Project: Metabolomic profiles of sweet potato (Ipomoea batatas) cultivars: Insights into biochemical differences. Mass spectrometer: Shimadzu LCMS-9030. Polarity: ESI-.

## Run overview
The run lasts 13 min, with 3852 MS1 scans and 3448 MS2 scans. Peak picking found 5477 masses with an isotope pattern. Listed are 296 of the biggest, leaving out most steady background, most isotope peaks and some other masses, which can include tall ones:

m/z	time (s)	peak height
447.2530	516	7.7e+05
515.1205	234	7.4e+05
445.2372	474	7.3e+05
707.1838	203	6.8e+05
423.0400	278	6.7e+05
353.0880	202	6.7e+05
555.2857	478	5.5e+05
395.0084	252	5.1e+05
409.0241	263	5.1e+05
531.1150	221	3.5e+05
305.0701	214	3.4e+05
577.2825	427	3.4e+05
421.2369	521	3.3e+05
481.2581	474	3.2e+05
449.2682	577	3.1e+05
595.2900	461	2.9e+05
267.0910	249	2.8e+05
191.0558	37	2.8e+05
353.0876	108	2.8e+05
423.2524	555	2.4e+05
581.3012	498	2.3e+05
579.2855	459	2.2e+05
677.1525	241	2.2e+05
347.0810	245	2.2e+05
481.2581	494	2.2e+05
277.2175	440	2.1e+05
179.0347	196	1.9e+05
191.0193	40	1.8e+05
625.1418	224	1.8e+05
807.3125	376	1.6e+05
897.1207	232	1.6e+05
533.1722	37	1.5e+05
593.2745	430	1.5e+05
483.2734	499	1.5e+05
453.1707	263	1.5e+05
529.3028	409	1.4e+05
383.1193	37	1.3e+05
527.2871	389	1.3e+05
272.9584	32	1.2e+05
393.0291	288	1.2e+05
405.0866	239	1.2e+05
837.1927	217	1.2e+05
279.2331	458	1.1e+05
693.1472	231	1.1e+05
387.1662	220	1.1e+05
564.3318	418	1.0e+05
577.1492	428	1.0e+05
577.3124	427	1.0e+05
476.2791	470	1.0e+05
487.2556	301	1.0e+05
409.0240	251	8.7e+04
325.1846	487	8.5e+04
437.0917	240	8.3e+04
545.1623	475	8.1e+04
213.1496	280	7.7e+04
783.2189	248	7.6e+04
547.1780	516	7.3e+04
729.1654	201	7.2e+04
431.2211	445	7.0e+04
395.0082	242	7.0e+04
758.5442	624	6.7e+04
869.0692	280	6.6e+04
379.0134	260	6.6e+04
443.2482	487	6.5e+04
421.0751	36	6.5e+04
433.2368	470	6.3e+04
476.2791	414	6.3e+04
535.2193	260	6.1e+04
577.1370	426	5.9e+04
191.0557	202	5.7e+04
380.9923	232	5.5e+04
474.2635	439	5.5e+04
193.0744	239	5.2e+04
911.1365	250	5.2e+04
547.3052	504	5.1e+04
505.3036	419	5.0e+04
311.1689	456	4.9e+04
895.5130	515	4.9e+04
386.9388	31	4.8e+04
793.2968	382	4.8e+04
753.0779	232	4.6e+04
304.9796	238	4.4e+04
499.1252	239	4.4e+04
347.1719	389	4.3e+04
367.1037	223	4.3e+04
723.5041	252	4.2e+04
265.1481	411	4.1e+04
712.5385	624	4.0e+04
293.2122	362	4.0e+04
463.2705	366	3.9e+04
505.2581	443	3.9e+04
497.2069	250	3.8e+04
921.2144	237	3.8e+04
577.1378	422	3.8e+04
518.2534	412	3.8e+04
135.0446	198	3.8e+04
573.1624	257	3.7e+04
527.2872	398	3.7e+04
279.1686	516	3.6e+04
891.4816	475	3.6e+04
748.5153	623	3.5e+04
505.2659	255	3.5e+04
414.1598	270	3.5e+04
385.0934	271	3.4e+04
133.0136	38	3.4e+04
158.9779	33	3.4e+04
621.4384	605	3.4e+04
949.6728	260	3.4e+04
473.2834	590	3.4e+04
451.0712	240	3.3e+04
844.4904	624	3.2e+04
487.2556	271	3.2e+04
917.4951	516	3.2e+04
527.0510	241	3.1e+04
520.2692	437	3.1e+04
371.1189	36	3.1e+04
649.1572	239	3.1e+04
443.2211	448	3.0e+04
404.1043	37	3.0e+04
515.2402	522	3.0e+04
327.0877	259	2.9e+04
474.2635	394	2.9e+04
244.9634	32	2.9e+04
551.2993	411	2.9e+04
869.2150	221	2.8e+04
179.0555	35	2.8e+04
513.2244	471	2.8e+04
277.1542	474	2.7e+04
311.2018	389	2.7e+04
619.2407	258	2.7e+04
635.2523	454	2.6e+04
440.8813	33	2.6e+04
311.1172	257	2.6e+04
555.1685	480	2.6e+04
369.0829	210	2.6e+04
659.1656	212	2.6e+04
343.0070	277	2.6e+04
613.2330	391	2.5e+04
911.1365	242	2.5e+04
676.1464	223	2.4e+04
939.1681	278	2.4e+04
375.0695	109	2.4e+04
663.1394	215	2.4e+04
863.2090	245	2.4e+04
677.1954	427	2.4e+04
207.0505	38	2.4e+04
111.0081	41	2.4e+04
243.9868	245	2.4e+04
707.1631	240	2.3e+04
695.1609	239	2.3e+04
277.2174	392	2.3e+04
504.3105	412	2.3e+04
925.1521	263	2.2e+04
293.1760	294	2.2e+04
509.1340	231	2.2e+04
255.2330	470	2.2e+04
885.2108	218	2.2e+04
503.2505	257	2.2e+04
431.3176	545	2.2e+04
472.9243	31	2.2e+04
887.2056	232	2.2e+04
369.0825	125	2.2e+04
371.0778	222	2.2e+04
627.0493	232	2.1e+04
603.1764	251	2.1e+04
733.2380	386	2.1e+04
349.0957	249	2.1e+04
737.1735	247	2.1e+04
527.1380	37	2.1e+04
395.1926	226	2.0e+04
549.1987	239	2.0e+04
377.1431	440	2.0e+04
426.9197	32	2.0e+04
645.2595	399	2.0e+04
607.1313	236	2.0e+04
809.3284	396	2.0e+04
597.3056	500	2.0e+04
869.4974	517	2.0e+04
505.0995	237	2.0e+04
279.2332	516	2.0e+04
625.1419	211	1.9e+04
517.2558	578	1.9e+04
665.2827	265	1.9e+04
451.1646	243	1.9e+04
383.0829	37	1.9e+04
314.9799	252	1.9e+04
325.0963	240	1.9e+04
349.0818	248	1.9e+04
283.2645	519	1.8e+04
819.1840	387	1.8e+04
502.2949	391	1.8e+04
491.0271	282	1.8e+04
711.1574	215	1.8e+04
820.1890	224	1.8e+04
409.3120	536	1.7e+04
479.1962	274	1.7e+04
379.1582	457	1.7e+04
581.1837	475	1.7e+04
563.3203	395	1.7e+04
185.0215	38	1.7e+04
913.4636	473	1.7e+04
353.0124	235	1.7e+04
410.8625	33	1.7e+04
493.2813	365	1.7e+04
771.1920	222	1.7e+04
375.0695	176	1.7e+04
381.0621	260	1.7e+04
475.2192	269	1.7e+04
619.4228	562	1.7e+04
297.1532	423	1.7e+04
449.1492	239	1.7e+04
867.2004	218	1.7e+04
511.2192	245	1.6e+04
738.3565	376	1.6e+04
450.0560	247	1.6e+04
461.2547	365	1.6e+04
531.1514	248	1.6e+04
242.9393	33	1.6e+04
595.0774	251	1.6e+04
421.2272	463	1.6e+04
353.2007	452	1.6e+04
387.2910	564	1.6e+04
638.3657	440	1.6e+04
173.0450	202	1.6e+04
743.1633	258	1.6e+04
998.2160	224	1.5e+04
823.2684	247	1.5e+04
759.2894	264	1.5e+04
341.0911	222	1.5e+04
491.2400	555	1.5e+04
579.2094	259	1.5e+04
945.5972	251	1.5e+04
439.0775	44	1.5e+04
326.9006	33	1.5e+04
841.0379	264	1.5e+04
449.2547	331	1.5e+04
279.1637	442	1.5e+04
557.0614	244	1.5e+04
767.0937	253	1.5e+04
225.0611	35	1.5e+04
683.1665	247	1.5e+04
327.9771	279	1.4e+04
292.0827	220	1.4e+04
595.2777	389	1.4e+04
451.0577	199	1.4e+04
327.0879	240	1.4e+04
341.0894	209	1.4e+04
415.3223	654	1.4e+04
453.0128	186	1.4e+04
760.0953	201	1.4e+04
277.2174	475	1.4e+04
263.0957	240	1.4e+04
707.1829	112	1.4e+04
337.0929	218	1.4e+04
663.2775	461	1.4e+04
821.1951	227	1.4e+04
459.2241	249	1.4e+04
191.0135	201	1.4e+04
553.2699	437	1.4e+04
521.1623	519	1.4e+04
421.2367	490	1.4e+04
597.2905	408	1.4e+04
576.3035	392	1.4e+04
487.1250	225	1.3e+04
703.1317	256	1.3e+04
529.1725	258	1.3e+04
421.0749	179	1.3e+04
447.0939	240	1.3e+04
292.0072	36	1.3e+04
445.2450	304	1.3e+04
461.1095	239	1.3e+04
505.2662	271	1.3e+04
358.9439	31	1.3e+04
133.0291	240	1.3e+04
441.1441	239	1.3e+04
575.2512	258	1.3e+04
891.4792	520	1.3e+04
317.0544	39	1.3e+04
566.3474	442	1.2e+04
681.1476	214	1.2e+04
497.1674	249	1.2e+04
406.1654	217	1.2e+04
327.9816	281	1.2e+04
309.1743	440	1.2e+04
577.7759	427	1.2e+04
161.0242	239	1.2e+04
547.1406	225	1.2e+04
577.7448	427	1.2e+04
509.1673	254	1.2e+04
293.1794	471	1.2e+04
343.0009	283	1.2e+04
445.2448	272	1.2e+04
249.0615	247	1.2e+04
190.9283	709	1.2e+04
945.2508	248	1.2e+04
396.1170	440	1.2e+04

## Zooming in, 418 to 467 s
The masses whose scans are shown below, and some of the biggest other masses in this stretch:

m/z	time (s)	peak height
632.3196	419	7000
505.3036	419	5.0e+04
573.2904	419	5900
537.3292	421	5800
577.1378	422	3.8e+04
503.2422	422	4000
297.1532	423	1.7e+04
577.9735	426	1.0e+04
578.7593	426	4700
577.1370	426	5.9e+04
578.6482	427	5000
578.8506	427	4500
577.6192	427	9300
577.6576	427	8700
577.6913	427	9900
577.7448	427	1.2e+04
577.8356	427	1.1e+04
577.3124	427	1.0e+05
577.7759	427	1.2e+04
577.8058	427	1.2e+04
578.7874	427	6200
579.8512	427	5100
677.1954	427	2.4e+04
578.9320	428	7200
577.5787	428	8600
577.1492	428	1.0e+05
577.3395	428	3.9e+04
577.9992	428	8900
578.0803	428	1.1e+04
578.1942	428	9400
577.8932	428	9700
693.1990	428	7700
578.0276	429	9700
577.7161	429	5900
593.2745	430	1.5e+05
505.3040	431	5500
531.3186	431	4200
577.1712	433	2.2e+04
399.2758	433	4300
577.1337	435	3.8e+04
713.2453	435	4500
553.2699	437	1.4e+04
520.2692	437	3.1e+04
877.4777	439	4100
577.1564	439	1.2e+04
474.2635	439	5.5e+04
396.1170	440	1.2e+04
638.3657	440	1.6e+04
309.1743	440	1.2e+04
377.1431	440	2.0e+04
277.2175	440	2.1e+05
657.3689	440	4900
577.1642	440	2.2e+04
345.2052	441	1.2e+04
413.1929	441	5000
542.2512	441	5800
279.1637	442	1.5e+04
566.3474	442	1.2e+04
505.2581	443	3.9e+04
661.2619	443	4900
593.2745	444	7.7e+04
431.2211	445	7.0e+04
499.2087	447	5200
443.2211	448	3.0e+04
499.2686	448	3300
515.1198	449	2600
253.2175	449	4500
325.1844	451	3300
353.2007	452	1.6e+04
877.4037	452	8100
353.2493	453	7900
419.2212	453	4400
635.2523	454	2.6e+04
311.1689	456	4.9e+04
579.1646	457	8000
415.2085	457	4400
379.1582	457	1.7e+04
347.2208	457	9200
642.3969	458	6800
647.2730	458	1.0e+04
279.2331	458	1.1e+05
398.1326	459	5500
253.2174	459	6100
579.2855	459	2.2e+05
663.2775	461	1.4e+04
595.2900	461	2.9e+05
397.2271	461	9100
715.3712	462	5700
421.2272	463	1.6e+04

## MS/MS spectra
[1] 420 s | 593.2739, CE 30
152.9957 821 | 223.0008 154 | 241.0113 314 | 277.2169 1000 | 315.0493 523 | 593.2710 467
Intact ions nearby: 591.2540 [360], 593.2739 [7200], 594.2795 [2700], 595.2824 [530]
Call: LPI 18:3, C27H47O12P, [M-H]-; lysophosphatidylinositol by its class-specific fragments.
Peak formulas, by exact mass: m/z 593.2710 precursor; m/z 277.2169 C18H29O2-; m/z 241.0113 C6H10O8P-; m/z 223.0008 C6H8O7P-; m/z 152.9957 C3H6O5P-

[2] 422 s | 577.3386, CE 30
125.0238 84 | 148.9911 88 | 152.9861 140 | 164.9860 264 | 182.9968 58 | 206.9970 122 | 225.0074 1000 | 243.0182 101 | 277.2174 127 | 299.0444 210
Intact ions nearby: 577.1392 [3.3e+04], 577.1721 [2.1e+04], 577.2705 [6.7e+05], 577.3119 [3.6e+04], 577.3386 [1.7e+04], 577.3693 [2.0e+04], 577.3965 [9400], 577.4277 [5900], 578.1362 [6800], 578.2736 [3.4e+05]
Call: Tentative formulas, best first: C29H53O9S-, score 0.20. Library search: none. The spectrum may be mixed.

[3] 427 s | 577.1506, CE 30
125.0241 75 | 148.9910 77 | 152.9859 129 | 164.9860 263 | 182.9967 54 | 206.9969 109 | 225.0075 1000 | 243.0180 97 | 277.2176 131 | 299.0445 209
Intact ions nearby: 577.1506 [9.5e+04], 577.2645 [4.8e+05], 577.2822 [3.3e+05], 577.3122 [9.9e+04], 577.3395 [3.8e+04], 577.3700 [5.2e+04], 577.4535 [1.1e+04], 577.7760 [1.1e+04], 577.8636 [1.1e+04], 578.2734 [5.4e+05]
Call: Tentative formulas, best first: C31H29O9S-, score 0.08. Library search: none. The spectrum may be mixed.

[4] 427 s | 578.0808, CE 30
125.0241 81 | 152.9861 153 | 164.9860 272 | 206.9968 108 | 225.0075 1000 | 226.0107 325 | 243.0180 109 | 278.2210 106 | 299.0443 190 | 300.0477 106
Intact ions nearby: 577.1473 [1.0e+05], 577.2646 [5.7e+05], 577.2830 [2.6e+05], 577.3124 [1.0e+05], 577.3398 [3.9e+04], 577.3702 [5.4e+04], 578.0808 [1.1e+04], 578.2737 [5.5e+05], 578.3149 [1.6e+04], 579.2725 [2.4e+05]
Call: Reads as multiply charged ion. Another ion of the same compound would help confirm this. Confidence 0.90. The spectrum may be mixed.

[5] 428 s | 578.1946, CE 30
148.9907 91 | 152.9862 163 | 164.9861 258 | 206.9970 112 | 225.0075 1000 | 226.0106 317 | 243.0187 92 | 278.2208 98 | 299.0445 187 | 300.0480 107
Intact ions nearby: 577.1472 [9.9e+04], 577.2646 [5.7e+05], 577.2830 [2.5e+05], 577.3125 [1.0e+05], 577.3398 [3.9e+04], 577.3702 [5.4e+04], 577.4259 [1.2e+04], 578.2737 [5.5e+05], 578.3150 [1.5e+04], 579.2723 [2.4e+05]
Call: Reads as multiply charged ion. Another ion of the same compound would help confirm this. Confidence 0.90. The spectrum may be mixed.

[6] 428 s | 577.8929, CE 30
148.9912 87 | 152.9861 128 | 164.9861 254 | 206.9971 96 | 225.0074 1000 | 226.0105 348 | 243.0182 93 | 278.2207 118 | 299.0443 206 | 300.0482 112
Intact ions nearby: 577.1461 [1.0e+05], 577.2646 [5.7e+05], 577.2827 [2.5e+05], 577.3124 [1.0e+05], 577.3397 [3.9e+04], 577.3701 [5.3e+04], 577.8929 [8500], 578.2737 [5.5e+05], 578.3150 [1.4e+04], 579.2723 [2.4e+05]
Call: Reads as multiply charged ion. Another ion of the same compound would help confirm this. Confidence 0.90. The spectrum may be mixed.

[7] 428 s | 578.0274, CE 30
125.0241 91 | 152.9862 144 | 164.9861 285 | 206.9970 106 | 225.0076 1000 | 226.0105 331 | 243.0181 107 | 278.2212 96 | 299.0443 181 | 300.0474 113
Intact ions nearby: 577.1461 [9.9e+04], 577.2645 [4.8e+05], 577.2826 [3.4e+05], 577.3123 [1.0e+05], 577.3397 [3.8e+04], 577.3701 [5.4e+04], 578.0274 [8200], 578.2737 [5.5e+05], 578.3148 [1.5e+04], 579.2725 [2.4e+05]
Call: Reads as multiply charged ion. Another ion of the same compound would help confirm this. Confidence 0.90. The spectrum may be mixed.

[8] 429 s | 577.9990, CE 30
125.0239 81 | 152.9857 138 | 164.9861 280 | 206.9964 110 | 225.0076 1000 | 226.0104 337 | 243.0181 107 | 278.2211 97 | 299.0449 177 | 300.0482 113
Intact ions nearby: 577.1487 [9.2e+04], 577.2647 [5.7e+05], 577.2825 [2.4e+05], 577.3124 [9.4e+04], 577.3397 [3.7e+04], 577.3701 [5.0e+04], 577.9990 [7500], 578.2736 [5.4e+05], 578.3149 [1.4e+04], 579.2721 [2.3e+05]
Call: Reads as multiply charged ion. Another ion of the same compound would help confirm this. Confidence 0.90. The spectrum may be mixed.

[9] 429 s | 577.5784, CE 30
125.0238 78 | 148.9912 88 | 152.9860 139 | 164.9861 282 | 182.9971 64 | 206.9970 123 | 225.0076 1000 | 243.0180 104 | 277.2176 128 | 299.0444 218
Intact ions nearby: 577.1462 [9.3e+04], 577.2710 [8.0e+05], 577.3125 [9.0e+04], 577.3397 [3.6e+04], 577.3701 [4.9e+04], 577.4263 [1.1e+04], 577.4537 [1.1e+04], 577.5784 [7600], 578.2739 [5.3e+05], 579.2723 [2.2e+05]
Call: Reads as multiply charged ion. Another ion of the same compound would help confirm this. Confidence 0.90. The spectrum may be mixed.

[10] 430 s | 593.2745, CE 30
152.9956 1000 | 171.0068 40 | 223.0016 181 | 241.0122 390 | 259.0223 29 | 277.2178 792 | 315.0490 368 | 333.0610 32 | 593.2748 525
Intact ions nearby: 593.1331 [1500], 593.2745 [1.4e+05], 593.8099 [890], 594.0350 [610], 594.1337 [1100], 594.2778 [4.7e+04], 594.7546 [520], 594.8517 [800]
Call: [M-H]- of LPI 18:3, C27H47O12P (rule-based lipid annotation).
Peak formulas, by exact mass: m/z 593.2748 precursor; m/z 277.2178 C18H29O2-; m/z 241.0122 C6H10O8P-; m/z 223.0016 C6H8O7P-; m/z 171.0068 C3H8O6P-; m/z 152.9956 C3H6O5P-

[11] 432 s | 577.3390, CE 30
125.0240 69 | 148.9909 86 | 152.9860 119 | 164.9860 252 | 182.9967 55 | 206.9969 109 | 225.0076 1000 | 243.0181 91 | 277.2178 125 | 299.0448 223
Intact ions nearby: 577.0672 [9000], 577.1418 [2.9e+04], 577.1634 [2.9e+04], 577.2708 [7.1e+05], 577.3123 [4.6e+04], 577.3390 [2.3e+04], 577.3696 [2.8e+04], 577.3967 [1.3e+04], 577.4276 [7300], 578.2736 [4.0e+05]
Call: Tentative formulas, best first: C29H53O9S-, score 0.20. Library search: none. The spectrum may be mixed.

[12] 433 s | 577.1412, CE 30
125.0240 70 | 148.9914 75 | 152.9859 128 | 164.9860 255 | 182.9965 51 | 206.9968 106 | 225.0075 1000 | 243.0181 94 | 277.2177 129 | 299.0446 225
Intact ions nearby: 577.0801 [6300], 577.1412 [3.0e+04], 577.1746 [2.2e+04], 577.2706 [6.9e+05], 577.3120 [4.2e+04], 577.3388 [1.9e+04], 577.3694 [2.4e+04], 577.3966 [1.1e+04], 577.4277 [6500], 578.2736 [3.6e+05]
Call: Tentative formulas, best first: C27H29O12S-, score 0.21. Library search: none. The spectrum may be mixed.

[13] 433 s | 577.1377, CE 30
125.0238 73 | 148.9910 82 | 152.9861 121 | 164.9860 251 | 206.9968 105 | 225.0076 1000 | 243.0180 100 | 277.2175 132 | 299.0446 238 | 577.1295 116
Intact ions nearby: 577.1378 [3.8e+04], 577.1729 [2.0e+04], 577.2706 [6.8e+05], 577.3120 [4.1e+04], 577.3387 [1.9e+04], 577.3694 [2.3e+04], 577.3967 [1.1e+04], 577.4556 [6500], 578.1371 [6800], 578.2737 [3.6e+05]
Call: Tentative formulas, best first: C27H29O12S-, score 0.45. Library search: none. The spectrum may be mixed.

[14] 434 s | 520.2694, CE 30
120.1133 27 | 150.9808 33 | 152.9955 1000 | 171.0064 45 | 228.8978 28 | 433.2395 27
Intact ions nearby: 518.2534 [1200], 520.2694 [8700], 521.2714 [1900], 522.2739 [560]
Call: A weak lead: LPS 18:2, C24H44NO9P, [M-H]-. Confidence 0.51.
Peak formulas, by exact mass: m/z 171.0064 C3H8O6P-; m/z 152.9955 C3H6O5P-

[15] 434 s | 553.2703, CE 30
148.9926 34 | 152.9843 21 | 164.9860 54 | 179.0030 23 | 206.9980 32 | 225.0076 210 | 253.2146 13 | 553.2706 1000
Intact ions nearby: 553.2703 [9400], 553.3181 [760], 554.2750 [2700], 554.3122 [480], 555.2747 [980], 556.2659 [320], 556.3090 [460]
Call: Ion C25H45O11S-, likely [M-H]- of C25H46O11S; structure open. Confidence 0.95.
Peak formulas, by exact mass: m/z 553.2706 precursor; m/z 225.0076 C6H9O7S-; m/z 164.9860 C4H5O5S-

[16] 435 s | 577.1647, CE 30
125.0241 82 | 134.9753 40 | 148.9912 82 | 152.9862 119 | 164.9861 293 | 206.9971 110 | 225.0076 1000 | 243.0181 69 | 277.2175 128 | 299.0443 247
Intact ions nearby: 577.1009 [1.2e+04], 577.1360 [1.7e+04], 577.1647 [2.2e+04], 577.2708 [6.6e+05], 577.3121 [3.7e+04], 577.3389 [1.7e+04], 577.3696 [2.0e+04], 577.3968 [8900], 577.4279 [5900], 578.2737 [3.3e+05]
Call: Tentative formulas, best first: C19H34N2O16P-, score 0.26. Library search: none. The spectrum may be mixed.

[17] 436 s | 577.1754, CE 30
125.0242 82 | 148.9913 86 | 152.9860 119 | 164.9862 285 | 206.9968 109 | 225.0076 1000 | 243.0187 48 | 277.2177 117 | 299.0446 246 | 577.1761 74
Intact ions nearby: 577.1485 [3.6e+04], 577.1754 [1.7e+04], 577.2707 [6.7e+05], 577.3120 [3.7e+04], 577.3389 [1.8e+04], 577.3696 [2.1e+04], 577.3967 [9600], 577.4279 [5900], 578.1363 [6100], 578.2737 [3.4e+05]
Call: Tentative formulas, best first: C28H33O11S-, score 0.38. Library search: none. The spectrum may be mixed.

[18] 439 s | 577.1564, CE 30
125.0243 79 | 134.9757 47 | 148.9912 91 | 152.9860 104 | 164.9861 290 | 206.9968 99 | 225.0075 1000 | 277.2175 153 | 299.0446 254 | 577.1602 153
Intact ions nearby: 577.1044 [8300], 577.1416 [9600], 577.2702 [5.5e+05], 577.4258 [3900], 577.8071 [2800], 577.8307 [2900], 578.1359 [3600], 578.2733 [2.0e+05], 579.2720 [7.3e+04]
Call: Tentative formulas, best first: C31H29O9S-, score 0.11. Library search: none. The spectrum may be mixed.

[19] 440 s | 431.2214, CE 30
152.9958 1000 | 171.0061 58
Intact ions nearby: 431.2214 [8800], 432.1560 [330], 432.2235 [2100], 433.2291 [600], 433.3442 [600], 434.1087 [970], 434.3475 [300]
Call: Probably LPA 18:3, C21H37O7P, as [M-H]-. A better scan would help confirm this. Confidence 0.75.
Peak formulas, by exact mass: m/z 171.0061 C3H8O6P-; m/z 152.9958 C3H6O5P-

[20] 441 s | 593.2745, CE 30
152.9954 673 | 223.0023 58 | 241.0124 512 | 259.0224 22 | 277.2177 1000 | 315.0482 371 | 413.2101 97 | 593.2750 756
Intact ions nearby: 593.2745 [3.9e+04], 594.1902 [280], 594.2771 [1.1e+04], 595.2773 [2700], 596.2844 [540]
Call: LPI 18:3, C27H47O12P, [M-H]-; lysophosphatidylinositol by its class-specific fragments. Double-bond position and branching are not determined.
Peak formulas, by exact mass: m/z 593.2750 precursor; m/z 413.2101 C21H34O6P-; m/z 315.0482 C9H16O10P-; m/z 277.2177 C18H29O2-; m/z 152.9954 C3H6O5P-

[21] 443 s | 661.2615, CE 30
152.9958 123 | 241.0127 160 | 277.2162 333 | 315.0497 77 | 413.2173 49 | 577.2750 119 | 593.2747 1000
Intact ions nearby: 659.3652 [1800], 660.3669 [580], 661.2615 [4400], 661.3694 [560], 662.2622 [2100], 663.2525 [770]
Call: Elutes with scan 20, and the two masses fit one molecule, C27H47O12P, as [M-H]- there and [M-H+HCOONa]- here. A weak lead: LPI 18:3, C27H47O12P, [M-H+HCOONa]-. Another ion of the same compound would help confirm this. Confidence 0.57.
Peak formulas, by exact mass: m/z 277.2162 C18H29O2-

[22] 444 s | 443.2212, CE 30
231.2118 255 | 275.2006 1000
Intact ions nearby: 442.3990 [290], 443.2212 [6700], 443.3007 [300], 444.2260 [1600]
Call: A weak lead: LPA 17:1, C20H39O7P, [M+Na-2H]-. Another ion of the same compound would help confirm this. Confidence 0.65.
Peak formulas, by exact mass: m/z 275.2006 C18H27O2-; m/z 231.2118 C17H27-

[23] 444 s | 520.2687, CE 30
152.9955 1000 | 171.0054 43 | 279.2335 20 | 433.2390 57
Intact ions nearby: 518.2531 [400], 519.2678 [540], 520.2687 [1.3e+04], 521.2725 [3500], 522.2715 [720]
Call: Composition C24H43NO9P-; not identified further. Confidence 1.00.
Peak formulas, by exact mass: m/z 171.0054 C3H8O6P-; m/z 152.9955 C3H6O5P-

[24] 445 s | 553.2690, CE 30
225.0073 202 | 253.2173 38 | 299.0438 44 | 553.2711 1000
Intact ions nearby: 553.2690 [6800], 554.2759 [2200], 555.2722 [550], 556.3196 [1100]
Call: Composition C25H45O11S-; not identified further. Confidence 0.98. Class: Glycerolipids.
Peak formulas, by exact mass: m/z 553.2711 precursor; m/z 299.0438 C9H15O9S-; m/z 253.2173 C16H29O2-; m/z 225.0073 C6H9O7S-

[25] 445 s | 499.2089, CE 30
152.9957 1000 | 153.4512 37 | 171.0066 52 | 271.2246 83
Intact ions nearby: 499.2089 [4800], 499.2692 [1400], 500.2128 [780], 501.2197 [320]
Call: Appears at about the same time as scan 19, and the two masses fit one molecule, C21H37O7P, as [M-H]- there and [M-H+HCOONa]- here. Probably LPA 18:3, C21H37O7P, as [M-H+HCOONa]-. Another ion of the same compound would help confirm this. Confidence 0.75.

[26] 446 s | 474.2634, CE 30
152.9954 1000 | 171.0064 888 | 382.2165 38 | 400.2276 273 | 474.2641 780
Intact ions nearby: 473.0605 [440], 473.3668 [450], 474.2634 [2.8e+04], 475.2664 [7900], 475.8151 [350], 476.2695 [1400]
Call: Best ion formula, uncertain: C23H41NO7P-. Confidence 0.78.
Peak formulas, by exact mass: m/z 474.2641 precursor; m/z 400.2276 C20H35NO5P-; m/z 171.0064 C3H8O6P-; m/z 152.9954 C3H6O5P-

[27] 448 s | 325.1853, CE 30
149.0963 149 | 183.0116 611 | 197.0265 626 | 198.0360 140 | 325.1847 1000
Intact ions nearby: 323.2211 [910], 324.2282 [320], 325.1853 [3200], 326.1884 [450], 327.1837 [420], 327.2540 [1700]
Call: Ion C18H29O3S-, likely [M-H]- of C18H30O3S; structure open. Confidence 0.98.
Peak formulas, by exact mass: m/z 325.1847 precursor; m/z 198.0360 C9H10O3S-•; m/z 197.0265 C9H9O3S-; m/z 183.0116 C8H7O3S-; m/z 149.0963 C10H13O-

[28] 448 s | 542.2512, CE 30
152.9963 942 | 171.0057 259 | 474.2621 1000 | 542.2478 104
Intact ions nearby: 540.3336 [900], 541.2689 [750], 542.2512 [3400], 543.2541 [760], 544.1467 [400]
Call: Elutes with scan 26, and the two masses fit one molecule, C23H42NO7P, as [M-H]- there and [M-H+HCOONa]- here. So this ion is probably C24H42NNaO9P-.

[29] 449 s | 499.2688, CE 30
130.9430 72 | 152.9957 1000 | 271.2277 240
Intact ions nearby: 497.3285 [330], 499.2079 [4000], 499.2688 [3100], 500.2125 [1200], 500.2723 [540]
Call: Best ion formula, uncertain: C22H44O10P-. Confidence 0.68. The spectrum may be mixed.
Peak formulas, by exact mass: m/z 271.2277 C16H31O3-; m/z 152.9957 C3H6O5P-

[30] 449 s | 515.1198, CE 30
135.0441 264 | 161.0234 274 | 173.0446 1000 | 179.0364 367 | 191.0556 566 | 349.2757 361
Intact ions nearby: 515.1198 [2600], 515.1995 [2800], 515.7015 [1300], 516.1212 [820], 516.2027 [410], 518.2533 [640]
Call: [M-H]- of C25H24O12; best candidate, uncertain: 3,4-di-O-caffeoylquinic acid, O=C(C=Cc1ccc(O)c(O)c1)OC1CC(O)(C(=O)O)CC(O)C1OC(=O)C=Cc1ccc(O)c(O)c1. Confidence 0.68. The spectrum may be mixed.
Peak formulas, by exact mass: m/z 191.0556 C7H11O6-; m/z 173.0446 C7H9O5-; m/z 161.0234 C9H5O3-; m/z 135.0441 C8H7O2-
Structure candidates for C25H24O12 [M-H]-, most likely first: 3,4-di-O-caffeoylquinic acid, O=C(C=Cc1ccc(O)c(O)c1)OC1CC(O)(C(=O)O)CC(O)C1OC(=O)C=Cc1ccc(O)c(O)c1: 0.68; Isochlorogenic acid A, O=C(C=Cc1ccc(O)c(O)c1)OC1CC(O)(C(=O)O)CC(OC(=O)C=Cc2ccc(O)c(O)c2)C1O: 0.05; not listed: 0.27

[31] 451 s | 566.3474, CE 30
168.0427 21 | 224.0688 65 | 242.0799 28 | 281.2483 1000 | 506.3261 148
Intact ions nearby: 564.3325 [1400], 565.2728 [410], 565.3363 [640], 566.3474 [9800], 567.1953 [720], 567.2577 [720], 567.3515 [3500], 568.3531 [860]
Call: [M+HCOO]- of LPC 18:1, C26H52NO7P (rule-based lipid annotation).
Peak formulas, by exact mass: m/z 506.3261 C25H49NO7P-; m/z 281.2483 C18H33O2-; m/z 224.0688 C7H15NO5P-

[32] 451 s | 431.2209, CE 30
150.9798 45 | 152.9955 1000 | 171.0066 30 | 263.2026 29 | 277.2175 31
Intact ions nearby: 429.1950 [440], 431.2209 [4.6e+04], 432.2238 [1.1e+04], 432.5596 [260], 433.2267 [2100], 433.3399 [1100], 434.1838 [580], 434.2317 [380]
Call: Ion C21H36O7P-, likely [M-H]- of C21H37O7P; structure open. Confidence 0.99.
Peak formulas, by exact mass: m/z 152.9955 C3H6O5P-; m/z 150.9798 C3H4O5P-

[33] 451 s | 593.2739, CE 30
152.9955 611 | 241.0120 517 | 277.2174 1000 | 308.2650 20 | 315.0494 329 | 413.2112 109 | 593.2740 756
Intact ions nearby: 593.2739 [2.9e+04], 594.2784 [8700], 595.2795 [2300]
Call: Lipid: LPI 18:3 (C27H47O12P, [M-H]-).
Peak formulas, by exact mass: m/z 593.2740 precursor; m/z 413.2112 C21H34O6P-; m/z 277.2174 C18H29O2-; m/z 241.0120 C6H10O8P-; m/z 152.9955 C3H6O5P-

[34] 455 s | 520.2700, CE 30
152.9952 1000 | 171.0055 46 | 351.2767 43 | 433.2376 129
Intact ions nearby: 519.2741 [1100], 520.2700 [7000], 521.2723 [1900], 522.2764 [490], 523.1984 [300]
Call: Appears at about the same time as scan 26, and together they fit one molecule, C23H42NO7P, as [M-H]- there and [M+HCOO]- here. So this ion is probably C24H43NO9P-.
Peak formulas, by exact mass: m/z 171.0055 C3H8O6P-; m/z 152.9952 C3H6O5P-

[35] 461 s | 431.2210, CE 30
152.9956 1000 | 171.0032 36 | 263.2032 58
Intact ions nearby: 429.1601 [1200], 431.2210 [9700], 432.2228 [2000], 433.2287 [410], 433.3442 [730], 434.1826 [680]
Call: Ion C21H36O7P-, likely [M-H]- of C21H37O7P; structure open. Confidence 0.99.
Peak formulas, by exact mass: m/z 152.9956 C3H6O5P-

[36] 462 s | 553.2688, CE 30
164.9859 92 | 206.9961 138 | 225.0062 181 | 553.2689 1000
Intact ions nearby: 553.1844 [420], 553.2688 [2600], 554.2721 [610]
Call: Composition C25H45O11S-; not identified further. Confidence 0.98.
Peak formulas, by exact mass: m/z 553.2689 precursor; m/z 225.0062 C6H9O7S-; m/z 206.9961 C6H7O6S-; m/z 164.9859 C4H5O5S-

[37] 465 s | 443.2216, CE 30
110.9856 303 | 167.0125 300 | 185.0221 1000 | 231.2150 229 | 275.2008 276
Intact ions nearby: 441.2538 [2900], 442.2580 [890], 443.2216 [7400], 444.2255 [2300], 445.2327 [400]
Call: Composition C22H36O7P-; not identified further. Confidence 0.97.
Peak formulas, by exact mass: m/z 275.2008 C18H27O2-; m/z 185.0221 C4H10O6P-; m/z 110.9856 CH4O4P-

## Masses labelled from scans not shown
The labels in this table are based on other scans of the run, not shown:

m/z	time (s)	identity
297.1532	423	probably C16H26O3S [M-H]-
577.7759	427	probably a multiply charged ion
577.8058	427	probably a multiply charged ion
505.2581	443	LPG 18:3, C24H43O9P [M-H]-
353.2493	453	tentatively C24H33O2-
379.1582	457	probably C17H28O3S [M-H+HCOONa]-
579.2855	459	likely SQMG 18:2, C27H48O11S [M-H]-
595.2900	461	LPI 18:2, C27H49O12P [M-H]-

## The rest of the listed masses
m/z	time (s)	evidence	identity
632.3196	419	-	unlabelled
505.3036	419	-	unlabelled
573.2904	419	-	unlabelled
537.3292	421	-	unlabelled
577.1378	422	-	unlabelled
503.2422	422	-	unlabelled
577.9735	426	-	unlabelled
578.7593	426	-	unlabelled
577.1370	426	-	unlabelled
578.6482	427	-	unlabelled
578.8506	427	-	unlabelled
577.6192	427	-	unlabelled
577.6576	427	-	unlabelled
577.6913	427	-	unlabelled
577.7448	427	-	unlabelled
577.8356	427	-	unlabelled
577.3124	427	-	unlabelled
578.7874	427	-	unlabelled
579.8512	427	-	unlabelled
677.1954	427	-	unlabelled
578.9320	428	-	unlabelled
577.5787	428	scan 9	probably a multiply charged ion
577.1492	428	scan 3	unlabelled
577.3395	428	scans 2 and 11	unlabelled
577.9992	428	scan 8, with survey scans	probably an isotope peak of 577.6576
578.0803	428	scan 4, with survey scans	probably an isotope peak of 577.5787
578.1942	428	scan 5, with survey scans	probably an isotope peak of 577.6913
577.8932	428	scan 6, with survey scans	probably an isotope peak of 577.3975
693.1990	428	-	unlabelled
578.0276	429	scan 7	probably a multiply charged ion
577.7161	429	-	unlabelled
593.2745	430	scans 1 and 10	LPI 18:3, C27H47O12P [M-H]-
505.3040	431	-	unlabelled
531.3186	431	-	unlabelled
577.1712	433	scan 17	unlabelled
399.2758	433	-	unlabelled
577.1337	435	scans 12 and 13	unlabelled
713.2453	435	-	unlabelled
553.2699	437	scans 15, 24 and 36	probably C25H46O11S [M-H]-
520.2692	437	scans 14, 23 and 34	tentatively LPS 18:2, C24H44NO9P [M-H]-
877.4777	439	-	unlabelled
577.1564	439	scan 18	unlabelled
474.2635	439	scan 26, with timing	probably [M-H]- of the molecule that gives 542.2512 (C23H42NO7P)
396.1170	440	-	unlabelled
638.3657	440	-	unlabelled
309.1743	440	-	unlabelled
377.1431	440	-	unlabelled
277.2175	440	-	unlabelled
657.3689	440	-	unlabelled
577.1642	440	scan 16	unlabelled
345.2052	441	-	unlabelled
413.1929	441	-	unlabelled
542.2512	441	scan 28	probably C23H42NO7P [M-H+HCOONa]-
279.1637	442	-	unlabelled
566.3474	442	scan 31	LPC 18:1, C26H52NO7P [M+HCOO]-
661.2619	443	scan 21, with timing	probably [M-H+HCOONa]- of the molecule that gives 593.2745 (LPI 18:3)
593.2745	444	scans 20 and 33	LPI 18:3, C27H47O12P [M-H]-
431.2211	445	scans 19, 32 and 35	likely LPA 18:3, C21H37O7P [M-H]-
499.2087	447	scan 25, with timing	probably [M-H+HCOONa]- of the molecule that gives 431.2211 (likely LPA 18:3)
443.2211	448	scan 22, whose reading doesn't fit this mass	unlabelled
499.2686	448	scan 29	tentatively C22H44O10P- (the spectrum may be mixed)
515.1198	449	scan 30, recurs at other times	tentatively 3,4-di-O-caffeoylquinic acid, C25H24O12 [M-H]- (the spectrum may be mixed) (perhaps background, or a peak's tail)
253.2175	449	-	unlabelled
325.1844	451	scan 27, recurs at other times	probably C18H30O3S [M-H]- (perhaps background, or a peak's tail)
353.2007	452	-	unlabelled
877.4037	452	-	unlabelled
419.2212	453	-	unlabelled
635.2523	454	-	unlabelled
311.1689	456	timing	probably [M-H]- of the molecule that gives 379.1582 (C17H28O3S)
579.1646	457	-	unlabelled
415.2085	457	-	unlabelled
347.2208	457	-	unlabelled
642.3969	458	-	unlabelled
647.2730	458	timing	probably [M-H+HCOONa]- of the molecule that gives 579.2855 (likely SQMG 18:2)
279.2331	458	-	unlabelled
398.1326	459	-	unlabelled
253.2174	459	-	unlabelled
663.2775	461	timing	probably [M-H+HCOONa]- of the molecule that gives 595.2900 (LPI 18:2)
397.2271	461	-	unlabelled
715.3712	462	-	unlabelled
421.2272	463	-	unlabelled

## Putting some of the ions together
- At 441 s, 2 masses probably come from one molecule, C23H42NO7P: 542.2512 [M-H+HCOONa]- and 474.2635 [M-H]-.
- At 444 s, 2 masses probably come from one molecule, LPI 18:3 (C27H47O12P): 593.2745 [M-H]- and 661.2619 [M-H+HCOONa]-.
- At 445 s, 2 masses probably come from one molecule, likely LPA 18:3 (C21H37O7P): 431.2211 [M-H]- and 499.2087 [M-H+HCOONa]-.
- At 457 s, 2 masses probably come from one molecule, C17H28O3S: 379.1582 [M-H+HCOONa]- and 311.1689 [M-H]-.
- At 459 s, 2 masses probably come from one molecule, likely SQMG 18:2 (C27H48O11S): 579.2855 [M-H]- and 647.2730 [M-H+HCOONa]-.
- At 461 s, 2 masses probably come from one molecule, LPI 18:2 (C27H49O12P): 595.2900 [M-H]- and 663.2775 [M-H+HCOONa]-.